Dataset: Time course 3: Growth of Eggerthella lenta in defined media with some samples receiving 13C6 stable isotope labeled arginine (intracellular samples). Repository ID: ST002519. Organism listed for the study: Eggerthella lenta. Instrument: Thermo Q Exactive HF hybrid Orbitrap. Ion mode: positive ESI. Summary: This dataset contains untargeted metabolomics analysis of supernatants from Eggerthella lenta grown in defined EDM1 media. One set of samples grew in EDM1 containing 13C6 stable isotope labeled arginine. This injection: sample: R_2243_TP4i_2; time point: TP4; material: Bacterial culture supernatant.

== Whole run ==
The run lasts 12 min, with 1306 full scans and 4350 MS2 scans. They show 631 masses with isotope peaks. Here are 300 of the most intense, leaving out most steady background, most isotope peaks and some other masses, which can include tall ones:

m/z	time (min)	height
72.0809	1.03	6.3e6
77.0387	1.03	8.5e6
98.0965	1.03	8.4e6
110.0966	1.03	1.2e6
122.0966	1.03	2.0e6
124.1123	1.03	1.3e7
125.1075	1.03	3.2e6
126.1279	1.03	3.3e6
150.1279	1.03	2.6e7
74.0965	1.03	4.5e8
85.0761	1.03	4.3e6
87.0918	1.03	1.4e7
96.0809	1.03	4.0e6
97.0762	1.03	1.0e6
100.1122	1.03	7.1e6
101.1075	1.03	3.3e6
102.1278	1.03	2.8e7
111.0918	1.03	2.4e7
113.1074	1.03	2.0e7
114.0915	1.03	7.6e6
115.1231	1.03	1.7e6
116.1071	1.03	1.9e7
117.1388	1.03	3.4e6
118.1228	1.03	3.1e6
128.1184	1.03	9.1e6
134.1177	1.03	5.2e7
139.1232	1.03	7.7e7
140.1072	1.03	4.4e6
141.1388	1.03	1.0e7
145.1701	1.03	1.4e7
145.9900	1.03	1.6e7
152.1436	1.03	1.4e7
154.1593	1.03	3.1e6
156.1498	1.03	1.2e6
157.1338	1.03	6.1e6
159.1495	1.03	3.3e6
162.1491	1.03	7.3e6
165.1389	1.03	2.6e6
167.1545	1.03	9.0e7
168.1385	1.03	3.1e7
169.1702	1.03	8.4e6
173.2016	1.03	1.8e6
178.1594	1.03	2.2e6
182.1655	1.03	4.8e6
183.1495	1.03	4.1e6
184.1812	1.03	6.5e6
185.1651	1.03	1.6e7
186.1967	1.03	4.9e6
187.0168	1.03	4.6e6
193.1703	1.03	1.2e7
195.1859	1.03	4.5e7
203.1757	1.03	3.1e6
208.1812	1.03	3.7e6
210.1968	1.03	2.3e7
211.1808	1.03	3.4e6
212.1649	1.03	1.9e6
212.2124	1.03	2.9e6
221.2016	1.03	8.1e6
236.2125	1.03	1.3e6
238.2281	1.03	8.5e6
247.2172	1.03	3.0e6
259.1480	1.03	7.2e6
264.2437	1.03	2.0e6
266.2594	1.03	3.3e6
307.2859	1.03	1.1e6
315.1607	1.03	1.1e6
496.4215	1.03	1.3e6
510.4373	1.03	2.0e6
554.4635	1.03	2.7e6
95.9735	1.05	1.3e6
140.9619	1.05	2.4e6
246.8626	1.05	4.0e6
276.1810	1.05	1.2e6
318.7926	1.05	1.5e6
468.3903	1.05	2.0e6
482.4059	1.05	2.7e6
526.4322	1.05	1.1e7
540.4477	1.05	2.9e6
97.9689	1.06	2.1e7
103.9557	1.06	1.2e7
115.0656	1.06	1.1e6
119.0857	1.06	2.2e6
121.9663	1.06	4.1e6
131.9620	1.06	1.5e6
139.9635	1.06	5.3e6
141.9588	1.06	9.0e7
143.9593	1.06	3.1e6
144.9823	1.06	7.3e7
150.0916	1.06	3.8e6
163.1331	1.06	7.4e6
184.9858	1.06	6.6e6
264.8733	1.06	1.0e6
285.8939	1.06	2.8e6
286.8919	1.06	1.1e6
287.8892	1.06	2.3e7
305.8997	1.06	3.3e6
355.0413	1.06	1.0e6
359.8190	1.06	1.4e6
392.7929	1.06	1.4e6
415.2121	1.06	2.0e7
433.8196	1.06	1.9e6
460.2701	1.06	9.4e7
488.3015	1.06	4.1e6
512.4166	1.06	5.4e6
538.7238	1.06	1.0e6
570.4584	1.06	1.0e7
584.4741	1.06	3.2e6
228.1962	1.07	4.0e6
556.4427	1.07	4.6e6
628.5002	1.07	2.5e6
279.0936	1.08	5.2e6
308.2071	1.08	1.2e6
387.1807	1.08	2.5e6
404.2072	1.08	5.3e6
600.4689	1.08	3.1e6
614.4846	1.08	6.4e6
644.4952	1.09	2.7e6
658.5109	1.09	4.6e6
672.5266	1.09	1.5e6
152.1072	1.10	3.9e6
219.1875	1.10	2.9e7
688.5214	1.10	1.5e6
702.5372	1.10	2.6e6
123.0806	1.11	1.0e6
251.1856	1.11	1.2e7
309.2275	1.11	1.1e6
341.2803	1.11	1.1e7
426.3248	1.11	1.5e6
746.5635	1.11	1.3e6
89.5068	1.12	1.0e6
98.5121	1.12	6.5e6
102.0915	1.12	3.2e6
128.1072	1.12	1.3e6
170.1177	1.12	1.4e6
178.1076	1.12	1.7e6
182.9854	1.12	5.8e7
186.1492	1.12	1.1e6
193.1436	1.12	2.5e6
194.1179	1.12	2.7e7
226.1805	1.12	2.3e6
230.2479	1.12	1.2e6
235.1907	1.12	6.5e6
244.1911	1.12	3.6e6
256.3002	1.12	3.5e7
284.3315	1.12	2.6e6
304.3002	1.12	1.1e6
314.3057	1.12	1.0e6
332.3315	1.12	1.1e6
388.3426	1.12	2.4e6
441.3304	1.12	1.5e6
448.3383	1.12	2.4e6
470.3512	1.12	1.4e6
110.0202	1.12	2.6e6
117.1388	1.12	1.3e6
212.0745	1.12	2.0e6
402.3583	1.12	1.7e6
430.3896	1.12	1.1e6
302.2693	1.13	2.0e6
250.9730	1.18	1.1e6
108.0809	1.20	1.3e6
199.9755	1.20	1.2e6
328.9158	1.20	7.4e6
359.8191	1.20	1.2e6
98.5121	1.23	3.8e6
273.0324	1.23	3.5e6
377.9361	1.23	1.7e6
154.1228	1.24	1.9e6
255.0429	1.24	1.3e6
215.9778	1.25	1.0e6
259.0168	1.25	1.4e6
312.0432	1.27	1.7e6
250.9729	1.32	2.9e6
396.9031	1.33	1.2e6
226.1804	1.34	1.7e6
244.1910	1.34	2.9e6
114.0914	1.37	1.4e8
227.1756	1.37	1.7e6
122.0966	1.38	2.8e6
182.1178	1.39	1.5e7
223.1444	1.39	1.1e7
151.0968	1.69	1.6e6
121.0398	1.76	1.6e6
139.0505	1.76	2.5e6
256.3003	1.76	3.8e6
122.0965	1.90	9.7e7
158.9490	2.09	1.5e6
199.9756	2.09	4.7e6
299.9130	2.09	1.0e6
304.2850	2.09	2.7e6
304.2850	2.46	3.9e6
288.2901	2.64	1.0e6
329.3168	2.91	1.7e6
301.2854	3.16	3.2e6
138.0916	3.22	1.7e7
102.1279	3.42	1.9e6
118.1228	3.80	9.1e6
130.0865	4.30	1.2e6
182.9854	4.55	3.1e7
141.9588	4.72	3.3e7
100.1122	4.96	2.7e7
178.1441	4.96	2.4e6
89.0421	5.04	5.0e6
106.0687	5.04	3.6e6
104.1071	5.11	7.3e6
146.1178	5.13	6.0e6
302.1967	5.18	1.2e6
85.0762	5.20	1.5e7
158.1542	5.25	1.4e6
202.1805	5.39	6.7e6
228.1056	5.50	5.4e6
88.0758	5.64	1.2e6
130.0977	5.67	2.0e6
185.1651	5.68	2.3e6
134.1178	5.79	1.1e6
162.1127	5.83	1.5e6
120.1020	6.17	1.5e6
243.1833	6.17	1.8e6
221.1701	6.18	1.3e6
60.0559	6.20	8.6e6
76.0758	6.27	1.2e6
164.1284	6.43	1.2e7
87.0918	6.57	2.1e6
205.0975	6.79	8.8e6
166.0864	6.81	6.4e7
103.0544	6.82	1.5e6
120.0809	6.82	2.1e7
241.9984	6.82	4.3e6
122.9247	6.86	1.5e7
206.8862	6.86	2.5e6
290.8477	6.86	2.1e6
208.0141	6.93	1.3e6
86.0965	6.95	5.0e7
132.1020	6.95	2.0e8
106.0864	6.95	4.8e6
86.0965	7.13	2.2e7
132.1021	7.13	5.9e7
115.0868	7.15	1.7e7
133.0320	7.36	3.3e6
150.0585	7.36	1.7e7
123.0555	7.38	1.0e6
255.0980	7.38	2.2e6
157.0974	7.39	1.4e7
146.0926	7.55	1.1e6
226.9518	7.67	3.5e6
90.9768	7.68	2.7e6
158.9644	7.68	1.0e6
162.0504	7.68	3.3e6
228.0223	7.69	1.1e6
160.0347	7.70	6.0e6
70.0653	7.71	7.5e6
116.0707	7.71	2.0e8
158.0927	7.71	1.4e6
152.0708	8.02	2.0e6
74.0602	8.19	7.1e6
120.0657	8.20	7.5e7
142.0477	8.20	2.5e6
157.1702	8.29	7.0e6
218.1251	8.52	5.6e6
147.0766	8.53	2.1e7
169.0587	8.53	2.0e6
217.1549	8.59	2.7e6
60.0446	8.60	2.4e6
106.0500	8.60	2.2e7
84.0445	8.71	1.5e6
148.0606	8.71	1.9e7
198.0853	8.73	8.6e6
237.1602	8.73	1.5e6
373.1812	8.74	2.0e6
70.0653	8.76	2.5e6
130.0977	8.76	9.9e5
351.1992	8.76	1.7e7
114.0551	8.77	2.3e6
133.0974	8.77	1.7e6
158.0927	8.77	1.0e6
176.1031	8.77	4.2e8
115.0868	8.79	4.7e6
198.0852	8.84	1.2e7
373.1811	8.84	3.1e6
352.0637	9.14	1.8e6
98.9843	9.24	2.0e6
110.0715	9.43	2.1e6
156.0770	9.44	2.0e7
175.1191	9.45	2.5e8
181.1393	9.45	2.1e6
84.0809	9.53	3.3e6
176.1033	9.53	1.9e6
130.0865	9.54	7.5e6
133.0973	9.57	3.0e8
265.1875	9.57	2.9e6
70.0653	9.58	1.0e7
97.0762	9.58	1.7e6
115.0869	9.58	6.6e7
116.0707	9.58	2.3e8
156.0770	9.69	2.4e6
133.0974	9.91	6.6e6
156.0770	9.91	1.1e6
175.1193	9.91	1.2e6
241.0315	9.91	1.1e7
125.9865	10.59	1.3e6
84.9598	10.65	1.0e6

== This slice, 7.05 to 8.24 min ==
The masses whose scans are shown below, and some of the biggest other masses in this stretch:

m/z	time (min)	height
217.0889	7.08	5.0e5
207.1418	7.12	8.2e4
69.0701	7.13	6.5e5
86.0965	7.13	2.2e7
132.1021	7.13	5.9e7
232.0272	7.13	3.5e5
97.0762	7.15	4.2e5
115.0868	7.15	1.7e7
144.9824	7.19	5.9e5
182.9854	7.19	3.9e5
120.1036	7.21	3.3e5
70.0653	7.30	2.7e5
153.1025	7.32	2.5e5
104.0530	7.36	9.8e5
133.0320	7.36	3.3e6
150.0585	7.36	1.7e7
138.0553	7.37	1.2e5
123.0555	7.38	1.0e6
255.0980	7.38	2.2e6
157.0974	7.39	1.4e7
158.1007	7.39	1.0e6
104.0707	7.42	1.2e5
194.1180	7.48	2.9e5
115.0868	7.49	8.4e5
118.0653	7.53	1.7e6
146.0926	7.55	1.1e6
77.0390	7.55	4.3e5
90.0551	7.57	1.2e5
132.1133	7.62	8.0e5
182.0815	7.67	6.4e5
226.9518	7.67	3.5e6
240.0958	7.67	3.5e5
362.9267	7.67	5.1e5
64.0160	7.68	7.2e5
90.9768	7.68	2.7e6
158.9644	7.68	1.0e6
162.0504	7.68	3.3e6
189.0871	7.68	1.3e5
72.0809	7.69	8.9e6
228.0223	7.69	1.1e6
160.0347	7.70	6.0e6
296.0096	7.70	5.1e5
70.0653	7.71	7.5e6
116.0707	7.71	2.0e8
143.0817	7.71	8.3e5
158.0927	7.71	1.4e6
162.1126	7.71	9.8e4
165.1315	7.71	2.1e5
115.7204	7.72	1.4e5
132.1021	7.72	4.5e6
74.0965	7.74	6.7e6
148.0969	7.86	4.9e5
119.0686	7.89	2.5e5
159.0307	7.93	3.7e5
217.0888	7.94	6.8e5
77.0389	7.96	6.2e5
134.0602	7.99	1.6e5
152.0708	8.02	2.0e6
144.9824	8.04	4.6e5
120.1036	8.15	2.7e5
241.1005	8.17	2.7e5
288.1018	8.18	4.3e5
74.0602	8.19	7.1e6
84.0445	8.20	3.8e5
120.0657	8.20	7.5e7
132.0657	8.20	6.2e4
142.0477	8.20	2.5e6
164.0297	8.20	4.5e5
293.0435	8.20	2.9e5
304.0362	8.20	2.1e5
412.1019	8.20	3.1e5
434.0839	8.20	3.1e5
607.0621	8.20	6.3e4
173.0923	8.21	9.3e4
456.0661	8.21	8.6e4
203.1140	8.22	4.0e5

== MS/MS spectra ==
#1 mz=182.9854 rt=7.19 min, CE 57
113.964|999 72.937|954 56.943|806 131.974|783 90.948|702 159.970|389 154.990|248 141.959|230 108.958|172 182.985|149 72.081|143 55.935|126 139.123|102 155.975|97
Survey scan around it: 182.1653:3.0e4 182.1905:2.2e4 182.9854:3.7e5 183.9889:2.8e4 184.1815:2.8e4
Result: Likely inorganic or metal-containing ion. (p = 0.80)

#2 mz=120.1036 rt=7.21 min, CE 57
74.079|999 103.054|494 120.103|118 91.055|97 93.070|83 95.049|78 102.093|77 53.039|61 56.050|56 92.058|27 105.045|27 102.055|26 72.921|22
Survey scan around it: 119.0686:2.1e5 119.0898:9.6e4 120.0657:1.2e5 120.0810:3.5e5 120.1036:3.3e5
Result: No formula scored well. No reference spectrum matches. The spectrum may be mixed.

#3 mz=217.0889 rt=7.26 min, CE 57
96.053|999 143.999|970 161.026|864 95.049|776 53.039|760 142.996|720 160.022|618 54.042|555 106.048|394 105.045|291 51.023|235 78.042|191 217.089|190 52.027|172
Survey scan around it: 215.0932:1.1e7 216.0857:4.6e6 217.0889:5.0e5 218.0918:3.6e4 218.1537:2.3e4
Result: Reads as magnesium adduct ion (MgC4H16N3O4Na+). (p = 0.55)

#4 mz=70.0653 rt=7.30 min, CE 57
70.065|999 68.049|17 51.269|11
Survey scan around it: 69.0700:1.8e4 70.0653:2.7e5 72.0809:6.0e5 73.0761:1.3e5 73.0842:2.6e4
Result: The ion is C4H8N+. This scan alone may not settle the call.

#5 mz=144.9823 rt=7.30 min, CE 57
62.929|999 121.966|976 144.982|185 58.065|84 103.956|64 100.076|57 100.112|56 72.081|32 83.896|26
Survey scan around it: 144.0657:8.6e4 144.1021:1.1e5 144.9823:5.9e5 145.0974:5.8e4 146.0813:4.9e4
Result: Likely inorganic or metal-containing ion. (p = 0.80)

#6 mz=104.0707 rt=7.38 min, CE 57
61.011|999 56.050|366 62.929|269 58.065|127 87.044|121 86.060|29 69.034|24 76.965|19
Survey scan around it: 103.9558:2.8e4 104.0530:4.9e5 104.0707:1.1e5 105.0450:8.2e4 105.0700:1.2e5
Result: C4H10NO2+; most likely C4H9NO2 as [M+H]+. No structure assigned. Much of the strong signal is not assigned to this ion. The spectrum may be mixed.

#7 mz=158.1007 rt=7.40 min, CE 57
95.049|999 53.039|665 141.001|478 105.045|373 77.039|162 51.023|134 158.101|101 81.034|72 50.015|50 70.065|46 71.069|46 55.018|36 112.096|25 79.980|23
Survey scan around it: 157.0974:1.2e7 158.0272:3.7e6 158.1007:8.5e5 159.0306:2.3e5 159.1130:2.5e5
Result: C7H13N2O2+; most likely C7H12N2O2 as [M+H]+. No structure assigned. The selected precursor is its M+1 isotope peak. (p = 0.81) The spectrum may be mixed.

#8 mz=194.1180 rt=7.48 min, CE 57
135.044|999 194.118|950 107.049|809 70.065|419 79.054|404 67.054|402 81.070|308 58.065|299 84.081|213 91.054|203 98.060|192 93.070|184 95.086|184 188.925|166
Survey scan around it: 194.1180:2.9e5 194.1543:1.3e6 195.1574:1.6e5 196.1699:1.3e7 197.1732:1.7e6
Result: C11H16NO2+; most likely C11H15NO2 as [M+H]+. No structure assigned. (p = 0.82) The spectrum may be mixed.
Annotated peaks:
194.118 C11H16NO2+ precursor
135.044 C8H7O2+ (C3H9N lost)
107.049 C7H7O+ (C4H9NO lost)
98.060 C5H8NO+ (C6H8O lost)
95.086 C7H11+ (C4H5NO2 lost)
93.070 C7H9+
91.054 C7H7+
84.081 C5H10N+
81.070 C6H9+
79.054 C6H7+
70.065 C4H8N+
67.054 C5H7+
58.065 C3H8N+

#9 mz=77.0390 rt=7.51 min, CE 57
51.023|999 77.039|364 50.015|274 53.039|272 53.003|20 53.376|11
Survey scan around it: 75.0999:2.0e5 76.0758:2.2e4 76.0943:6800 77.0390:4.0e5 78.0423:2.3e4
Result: The ion is C6H5+. Possibly formed in the source. (p = 0.91).
Annotated peaks:
77.039 C6H5+ precursor
51.023 C4H3+ (C2H2 lost)
50.015 C4H2+•

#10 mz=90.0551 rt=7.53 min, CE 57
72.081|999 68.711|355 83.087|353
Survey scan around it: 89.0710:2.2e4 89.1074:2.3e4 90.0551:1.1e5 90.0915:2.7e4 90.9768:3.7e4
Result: The ion is C3H8NO2+. This scan alone may not settle the call. Much of the strong signal is not assigned to this ion.

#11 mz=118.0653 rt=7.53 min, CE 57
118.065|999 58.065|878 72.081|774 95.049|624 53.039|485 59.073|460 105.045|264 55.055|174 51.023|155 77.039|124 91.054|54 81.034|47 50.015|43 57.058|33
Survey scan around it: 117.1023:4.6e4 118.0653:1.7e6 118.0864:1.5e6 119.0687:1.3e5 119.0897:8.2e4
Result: The ion is C8H8N+.

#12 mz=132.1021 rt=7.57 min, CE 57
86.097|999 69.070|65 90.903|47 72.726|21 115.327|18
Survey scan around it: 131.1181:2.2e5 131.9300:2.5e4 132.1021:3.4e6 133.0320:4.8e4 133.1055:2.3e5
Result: C6H14NO2+; most likely C6H13NO2 as [M+H]+. No structure assigned. (p = 0.77). Class: Carboxylic acids and derivatives.
Candidates for C6H13NO2 [M+H]+, with the chance of each:
Leucine, CC(C)CC(N)C(=O)O 0.30
Isoleucine, CCC(C)C(N)C(=O)O 0.07
not listed 0.63
Annotated peaks:
86.097 C5H12N+ (CH2O2 lost)
69.070 C5H9+ (CH5NO2 lost)

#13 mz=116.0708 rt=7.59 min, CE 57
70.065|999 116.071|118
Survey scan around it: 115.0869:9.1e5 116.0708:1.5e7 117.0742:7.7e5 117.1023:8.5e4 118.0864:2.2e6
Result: C5H10NO2+; most likely C5H9NO2 as [M+H]+. No structure assigned. (p = 0.71). Class: Carboxylic acids and derivatives. This scan alone may not settle the call.
Candidates for C5H9NO2 [M+H]+, with the chance of each:
Proline, O=C(O)C1CCCN1 0.31
not listed 0.69
Annotated peaks:
116.071 C5H10NO2+ precursor
70.065 C4H8N+ (CH2O2 lost)

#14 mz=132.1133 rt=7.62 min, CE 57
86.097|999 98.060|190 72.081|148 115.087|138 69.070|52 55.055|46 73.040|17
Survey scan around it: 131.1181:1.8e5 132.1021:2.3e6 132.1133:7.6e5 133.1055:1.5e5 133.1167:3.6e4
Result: C5H14N3O+; most likely C5H13N3O as [M+H]+. No structure assigned. The spectrum may be mixed.

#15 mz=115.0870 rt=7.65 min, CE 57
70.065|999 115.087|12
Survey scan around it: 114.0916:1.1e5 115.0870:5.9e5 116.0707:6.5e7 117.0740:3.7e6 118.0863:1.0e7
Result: The ion is C5H11N2O+. (p = 0.98). Class: Carboxylic acids and derivatives. This scan alone may not settle the call.
Candidates for C5H10N2O [M+H]+, with the chance of each:
prolinamide, NC(=O)C1CCCN1 0.24
3-aminopiperidin-2-one, NC1CCCNC1=O 0.03
not listed 0.73
Annotated peaks:
115.087 C5H11N2O+ precursor
70.065 C4H8N+ (CH3NO lost)

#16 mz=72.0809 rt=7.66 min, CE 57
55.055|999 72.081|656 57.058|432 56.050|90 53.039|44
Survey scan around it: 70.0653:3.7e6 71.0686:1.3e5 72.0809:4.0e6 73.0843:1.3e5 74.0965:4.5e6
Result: C4H10N+; most likely C4H9N as [M+H]+. No structure assigned. (p = 0.92).
Candidates, with the chance of each:
Pyrrolidine, C1CCNC1 as [M+H]+ 0.25
1-amino-2-methylpropan-2-ol, CC(C)(O)CN as [M+H-H2O]+ 0.05
not listed 0.70
Annotated peaks:
72.081 C4H10N+ precursor
56.050 C3H6N+ (CH4 lost)
55.055 C4H7+ (NH3 lost)

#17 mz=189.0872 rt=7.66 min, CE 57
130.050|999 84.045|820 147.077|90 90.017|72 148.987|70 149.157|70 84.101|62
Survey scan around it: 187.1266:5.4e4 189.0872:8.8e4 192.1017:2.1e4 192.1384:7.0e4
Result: Tentatively Aceglutamide, CC(=O)NC(CCC(N)=O)C(=O)O (C7H12N2O4, [M+H]+). (p = 0.67). Class: Carboxylic acids and derivatives.
Candidates for C7H12N2O4 [M+H]+, with the chance of each:
Aceglutamide, CC(=O)NC(CCC(N)=O)C(=O)O 0.67
not listed 0.33
Annotated peaks:
147.077 C5H11N2O3+ (C2H2O lost)
130.050 C5H8NO3+ (C2H5NO lost)
84.045 C4H6NO+

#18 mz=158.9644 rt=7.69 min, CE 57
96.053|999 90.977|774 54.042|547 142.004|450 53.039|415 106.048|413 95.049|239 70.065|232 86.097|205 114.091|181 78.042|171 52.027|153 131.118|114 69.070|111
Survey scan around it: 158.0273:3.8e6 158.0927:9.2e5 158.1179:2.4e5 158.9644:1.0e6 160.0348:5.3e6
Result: No formula scored well. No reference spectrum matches.

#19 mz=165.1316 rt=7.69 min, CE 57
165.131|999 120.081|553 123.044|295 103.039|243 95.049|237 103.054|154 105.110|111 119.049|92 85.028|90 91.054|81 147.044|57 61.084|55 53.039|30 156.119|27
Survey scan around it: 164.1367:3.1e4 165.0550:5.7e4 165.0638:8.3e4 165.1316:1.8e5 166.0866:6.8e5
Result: Precursor loses C2H4O2 to 105.110. No formula scored well. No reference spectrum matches.

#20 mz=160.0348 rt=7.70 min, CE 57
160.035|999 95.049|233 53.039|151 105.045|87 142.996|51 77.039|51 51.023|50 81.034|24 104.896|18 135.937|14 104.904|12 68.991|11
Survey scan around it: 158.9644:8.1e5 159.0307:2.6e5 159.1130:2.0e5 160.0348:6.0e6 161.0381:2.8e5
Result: Appears at about the same time as scan 13, and together they fit one molecule, C5H9NO2, as [M+H]+ there and [M+2Na-H]+ here. Going by this scan only: Low-mass fragments fit 81.034 C5H5O+. No formula scored well. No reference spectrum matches.

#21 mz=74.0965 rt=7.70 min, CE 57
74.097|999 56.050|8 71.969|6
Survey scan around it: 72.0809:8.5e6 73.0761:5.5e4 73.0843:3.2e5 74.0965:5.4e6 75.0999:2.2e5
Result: The ion is C4H12N+. This scan alone may not settle the call.

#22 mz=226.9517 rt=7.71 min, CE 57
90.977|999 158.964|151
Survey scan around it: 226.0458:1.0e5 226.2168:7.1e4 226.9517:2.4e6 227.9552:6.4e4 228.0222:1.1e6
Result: Likely salt cluster ion. (p = 0.97)

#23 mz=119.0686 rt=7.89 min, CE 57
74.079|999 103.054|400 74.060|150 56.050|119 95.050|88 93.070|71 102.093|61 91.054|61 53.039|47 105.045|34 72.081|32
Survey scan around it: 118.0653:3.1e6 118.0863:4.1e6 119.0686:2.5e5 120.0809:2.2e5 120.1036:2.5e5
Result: The ion is C8H8N+. The selected precursor is its M+1 isotope peak. The spectrum may be mixed.

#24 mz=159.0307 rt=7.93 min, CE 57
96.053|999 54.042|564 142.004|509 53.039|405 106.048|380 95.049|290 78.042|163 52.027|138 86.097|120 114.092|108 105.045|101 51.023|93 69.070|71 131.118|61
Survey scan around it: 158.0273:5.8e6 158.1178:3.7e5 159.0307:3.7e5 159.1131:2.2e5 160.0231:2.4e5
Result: The ion is C6H8NO2S+. The selected precursor is its M+1 isotope peak.

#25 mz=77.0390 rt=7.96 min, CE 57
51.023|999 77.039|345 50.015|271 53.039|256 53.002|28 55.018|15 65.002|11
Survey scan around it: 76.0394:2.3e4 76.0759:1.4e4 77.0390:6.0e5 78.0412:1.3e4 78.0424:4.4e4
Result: Tentatively Phenol, Oc1ccccc1 (C6H6O, [M+H-H2O]+). (p = 0.61).
Candidates for C6H6O [M+H-H2O]+, with the chance of each:
Phenol, Oc1ccccc1 0.61
not listed 0.39
Annotated peaks:
77.039 C6H5+ precursor
51.023 C4H3+ (C2H2 lost)
50.015 C4H2+•

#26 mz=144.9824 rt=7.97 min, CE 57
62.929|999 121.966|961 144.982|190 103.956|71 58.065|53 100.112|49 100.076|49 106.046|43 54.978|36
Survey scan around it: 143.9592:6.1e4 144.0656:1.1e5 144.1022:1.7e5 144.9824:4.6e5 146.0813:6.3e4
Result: Likely inorganic or metal-containing ion. (p = 0.80)

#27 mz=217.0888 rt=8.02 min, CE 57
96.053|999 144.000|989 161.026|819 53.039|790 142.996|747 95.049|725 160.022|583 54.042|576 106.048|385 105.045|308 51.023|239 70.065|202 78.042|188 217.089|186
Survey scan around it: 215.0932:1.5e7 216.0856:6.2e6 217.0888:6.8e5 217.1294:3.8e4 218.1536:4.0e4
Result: Reads as magnesium adduct ion (MgC4H16N3O4Na+). (p = 0.55)

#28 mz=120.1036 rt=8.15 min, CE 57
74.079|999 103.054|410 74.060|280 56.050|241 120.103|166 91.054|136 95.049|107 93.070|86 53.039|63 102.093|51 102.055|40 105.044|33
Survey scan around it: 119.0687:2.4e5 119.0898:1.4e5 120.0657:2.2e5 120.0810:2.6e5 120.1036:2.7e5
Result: Low-mass fragments fit 74.060 C3H8NO+. No formula scored well. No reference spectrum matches. The spectrum may be mixed.

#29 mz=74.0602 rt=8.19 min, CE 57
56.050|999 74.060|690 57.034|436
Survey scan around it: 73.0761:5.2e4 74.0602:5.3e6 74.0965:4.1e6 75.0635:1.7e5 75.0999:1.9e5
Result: C3H8NO+; most likely C3H7NO as [M+H]+. No structure assigned. (p = 0.89).
Candidates for C3H7NO [M+H]+, with the chance of each:
Aminoacetone, CC(=O)CN 0.19
Propanamide, CCC(N)=O 0.09
2-aminoprop-2-en-1-ol, C=C(N)CO 0.03
not listed 0.69
Annotated peaks:
74.060 C3H8NO+ precursor
57.034 C3H5O+ (NH3 lost)
56.050 C3H6N+ (H2O lost)

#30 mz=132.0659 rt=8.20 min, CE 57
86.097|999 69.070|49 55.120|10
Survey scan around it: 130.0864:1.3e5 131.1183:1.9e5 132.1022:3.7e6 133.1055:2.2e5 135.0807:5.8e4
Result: The ion is C5H10NO3+. This scan alone may not settle the call. Much of the strong signal is not assigned to this ion. The spectrum may be mixed.

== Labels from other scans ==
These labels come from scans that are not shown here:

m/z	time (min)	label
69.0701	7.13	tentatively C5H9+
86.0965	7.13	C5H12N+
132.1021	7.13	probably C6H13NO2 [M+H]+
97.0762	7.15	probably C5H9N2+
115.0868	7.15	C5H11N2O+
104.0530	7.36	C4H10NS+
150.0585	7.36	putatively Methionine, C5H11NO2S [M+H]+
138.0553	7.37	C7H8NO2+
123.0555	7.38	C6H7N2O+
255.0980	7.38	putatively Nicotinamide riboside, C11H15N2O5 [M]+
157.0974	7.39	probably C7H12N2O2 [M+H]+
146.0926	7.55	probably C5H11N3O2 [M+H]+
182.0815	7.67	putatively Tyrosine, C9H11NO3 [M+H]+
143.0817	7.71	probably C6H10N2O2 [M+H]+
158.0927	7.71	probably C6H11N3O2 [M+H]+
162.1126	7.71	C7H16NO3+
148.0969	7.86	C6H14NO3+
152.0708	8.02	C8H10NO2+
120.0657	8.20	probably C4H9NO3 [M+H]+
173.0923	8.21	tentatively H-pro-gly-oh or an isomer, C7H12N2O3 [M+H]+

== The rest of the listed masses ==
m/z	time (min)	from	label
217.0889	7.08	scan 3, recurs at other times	probably a magnesium adduct ion (perhaps background, or a peak's tail)
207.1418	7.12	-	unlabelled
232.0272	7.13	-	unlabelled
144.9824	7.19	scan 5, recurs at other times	probably an inorganic or metal-containing ion (perhaps background, or a peak's tail)
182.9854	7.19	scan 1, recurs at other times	probably an inorganic or metal-containing ion (perhaps background, or a peak's tail)
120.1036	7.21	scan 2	unlabelled
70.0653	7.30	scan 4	probably C4H8N+
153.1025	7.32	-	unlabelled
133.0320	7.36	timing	probably [M+H-NH3]+ of the molecule that gives 150.0585 (putatively Methionine)
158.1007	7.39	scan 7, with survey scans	probably an isotope peak of 157.0974
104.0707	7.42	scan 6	probably C4H9NO2 [M+H]+ (the spectrum may be mixed)
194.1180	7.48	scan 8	probably C11H15NO2 [M+H]+ (the spectrum may be mixed)
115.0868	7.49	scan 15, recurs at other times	probably C5H11N2O+ (perhaps background, or a peak's tail)
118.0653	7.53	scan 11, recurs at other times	probably C8H8N+ (perhaps background, or a peak's tail)
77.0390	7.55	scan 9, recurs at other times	C6H5+ (perhaps background, or a peak's tail)
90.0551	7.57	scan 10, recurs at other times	probably C3H8NO2+ (the spectrum may be mixed) (perhaps background, or a peak's tail)
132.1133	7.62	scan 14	probably C5H13N3O [M+H]+ (the spectrum may be mixed)
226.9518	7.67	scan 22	probably a salt cluster ion
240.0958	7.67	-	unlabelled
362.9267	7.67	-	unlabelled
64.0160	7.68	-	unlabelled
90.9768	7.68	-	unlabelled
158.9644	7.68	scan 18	unlabelled
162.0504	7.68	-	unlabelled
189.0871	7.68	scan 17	tentatively Aceglutamide, C7H12N2O4 [M+H]+
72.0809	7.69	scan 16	probably C4H9N [M+H]+
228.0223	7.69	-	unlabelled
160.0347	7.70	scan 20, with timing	probably [M+2Na-H]+ of the molecule that gives 116.0707 (C5H9NO2)
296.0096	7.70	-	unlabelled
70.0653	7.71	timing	probably an in-source fragment of the molecule that gives 116.0707 (C5H9NO2)
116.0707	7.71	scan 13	probably C5H9NO2 [M+H]+
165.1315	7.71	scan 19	unlabelled
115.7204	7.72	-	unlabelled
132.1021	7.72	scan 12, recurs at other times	probably C6H13NO2 [M+H]+ (perhaps background, or a peak's tail)
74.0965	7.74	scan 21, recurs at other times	probably C4H12N+ (perhaps background, or a peak's tail)
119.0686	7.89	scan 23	perhaps an isotope peak of C8H8N+
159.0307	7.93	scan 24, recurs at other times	perhaps an isotope peak of C6H8NO2S+ (perhaps background, or a peak's tail)
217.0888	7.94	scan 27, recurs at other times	probably a magnesium adduct ion (perhaps background, or a peak's tail)
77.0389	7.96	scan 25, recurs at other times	tentatively Phenol, C6H6O [M+H-H2O]+ (perhaps background, or a peak's tail)
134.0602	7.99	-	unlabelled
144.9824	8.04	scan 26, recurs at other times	probably an inorganic or metal-containing ion (perhaps background, or a peak's tail)
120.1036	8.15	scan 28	unlabelled
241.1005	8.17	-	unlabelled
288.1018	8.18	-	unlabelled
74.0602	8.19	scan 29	probably C3H7NO [M+H]+
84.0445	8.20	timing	probably [M+H-2H2O]+ of the molecule that gives 120.0657 (C4H9NO3)
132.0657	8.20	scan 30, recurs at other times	probably C5H10NO3+ (the spectrum may be mixed) (perhaps background, or a peak's tail)
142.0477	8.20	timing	probably [M+Na]+ of the molecule that gives 120.0657 (C4H9NO3)
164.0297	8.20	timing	probably [M+2Na-H]+ of the molecule that gives 120.0657 (C4H9NO3)
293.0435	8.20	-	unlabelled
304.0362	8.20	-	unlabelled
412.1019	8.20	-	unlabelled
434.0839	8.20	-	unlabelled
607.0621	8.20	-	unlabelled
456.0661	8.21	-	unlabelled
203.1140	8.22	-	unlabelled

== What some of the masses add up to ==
- At 7.36 min, 2 masses probably come from one molecule, putatively Methionine (C5H11NO2S): 150.0585 [M+H]+ and 133.0320 [M+H-NH3]+.
- At 7.71 min, 3 masses probably come from one molecule, C5H9NO2: 116.0707 [M+H]+, 160.0347 [M+2Na-H]+ and 70.0653 fragment.
- At 8.20 min, 4 masses probably come from one molecule, C4H9NO3: 120.0657 [M+H]+, 142.0477 [M+Na]+, 84.0445 [M+H-2H2O]+ and 164.0297 [M+2Na-H]+.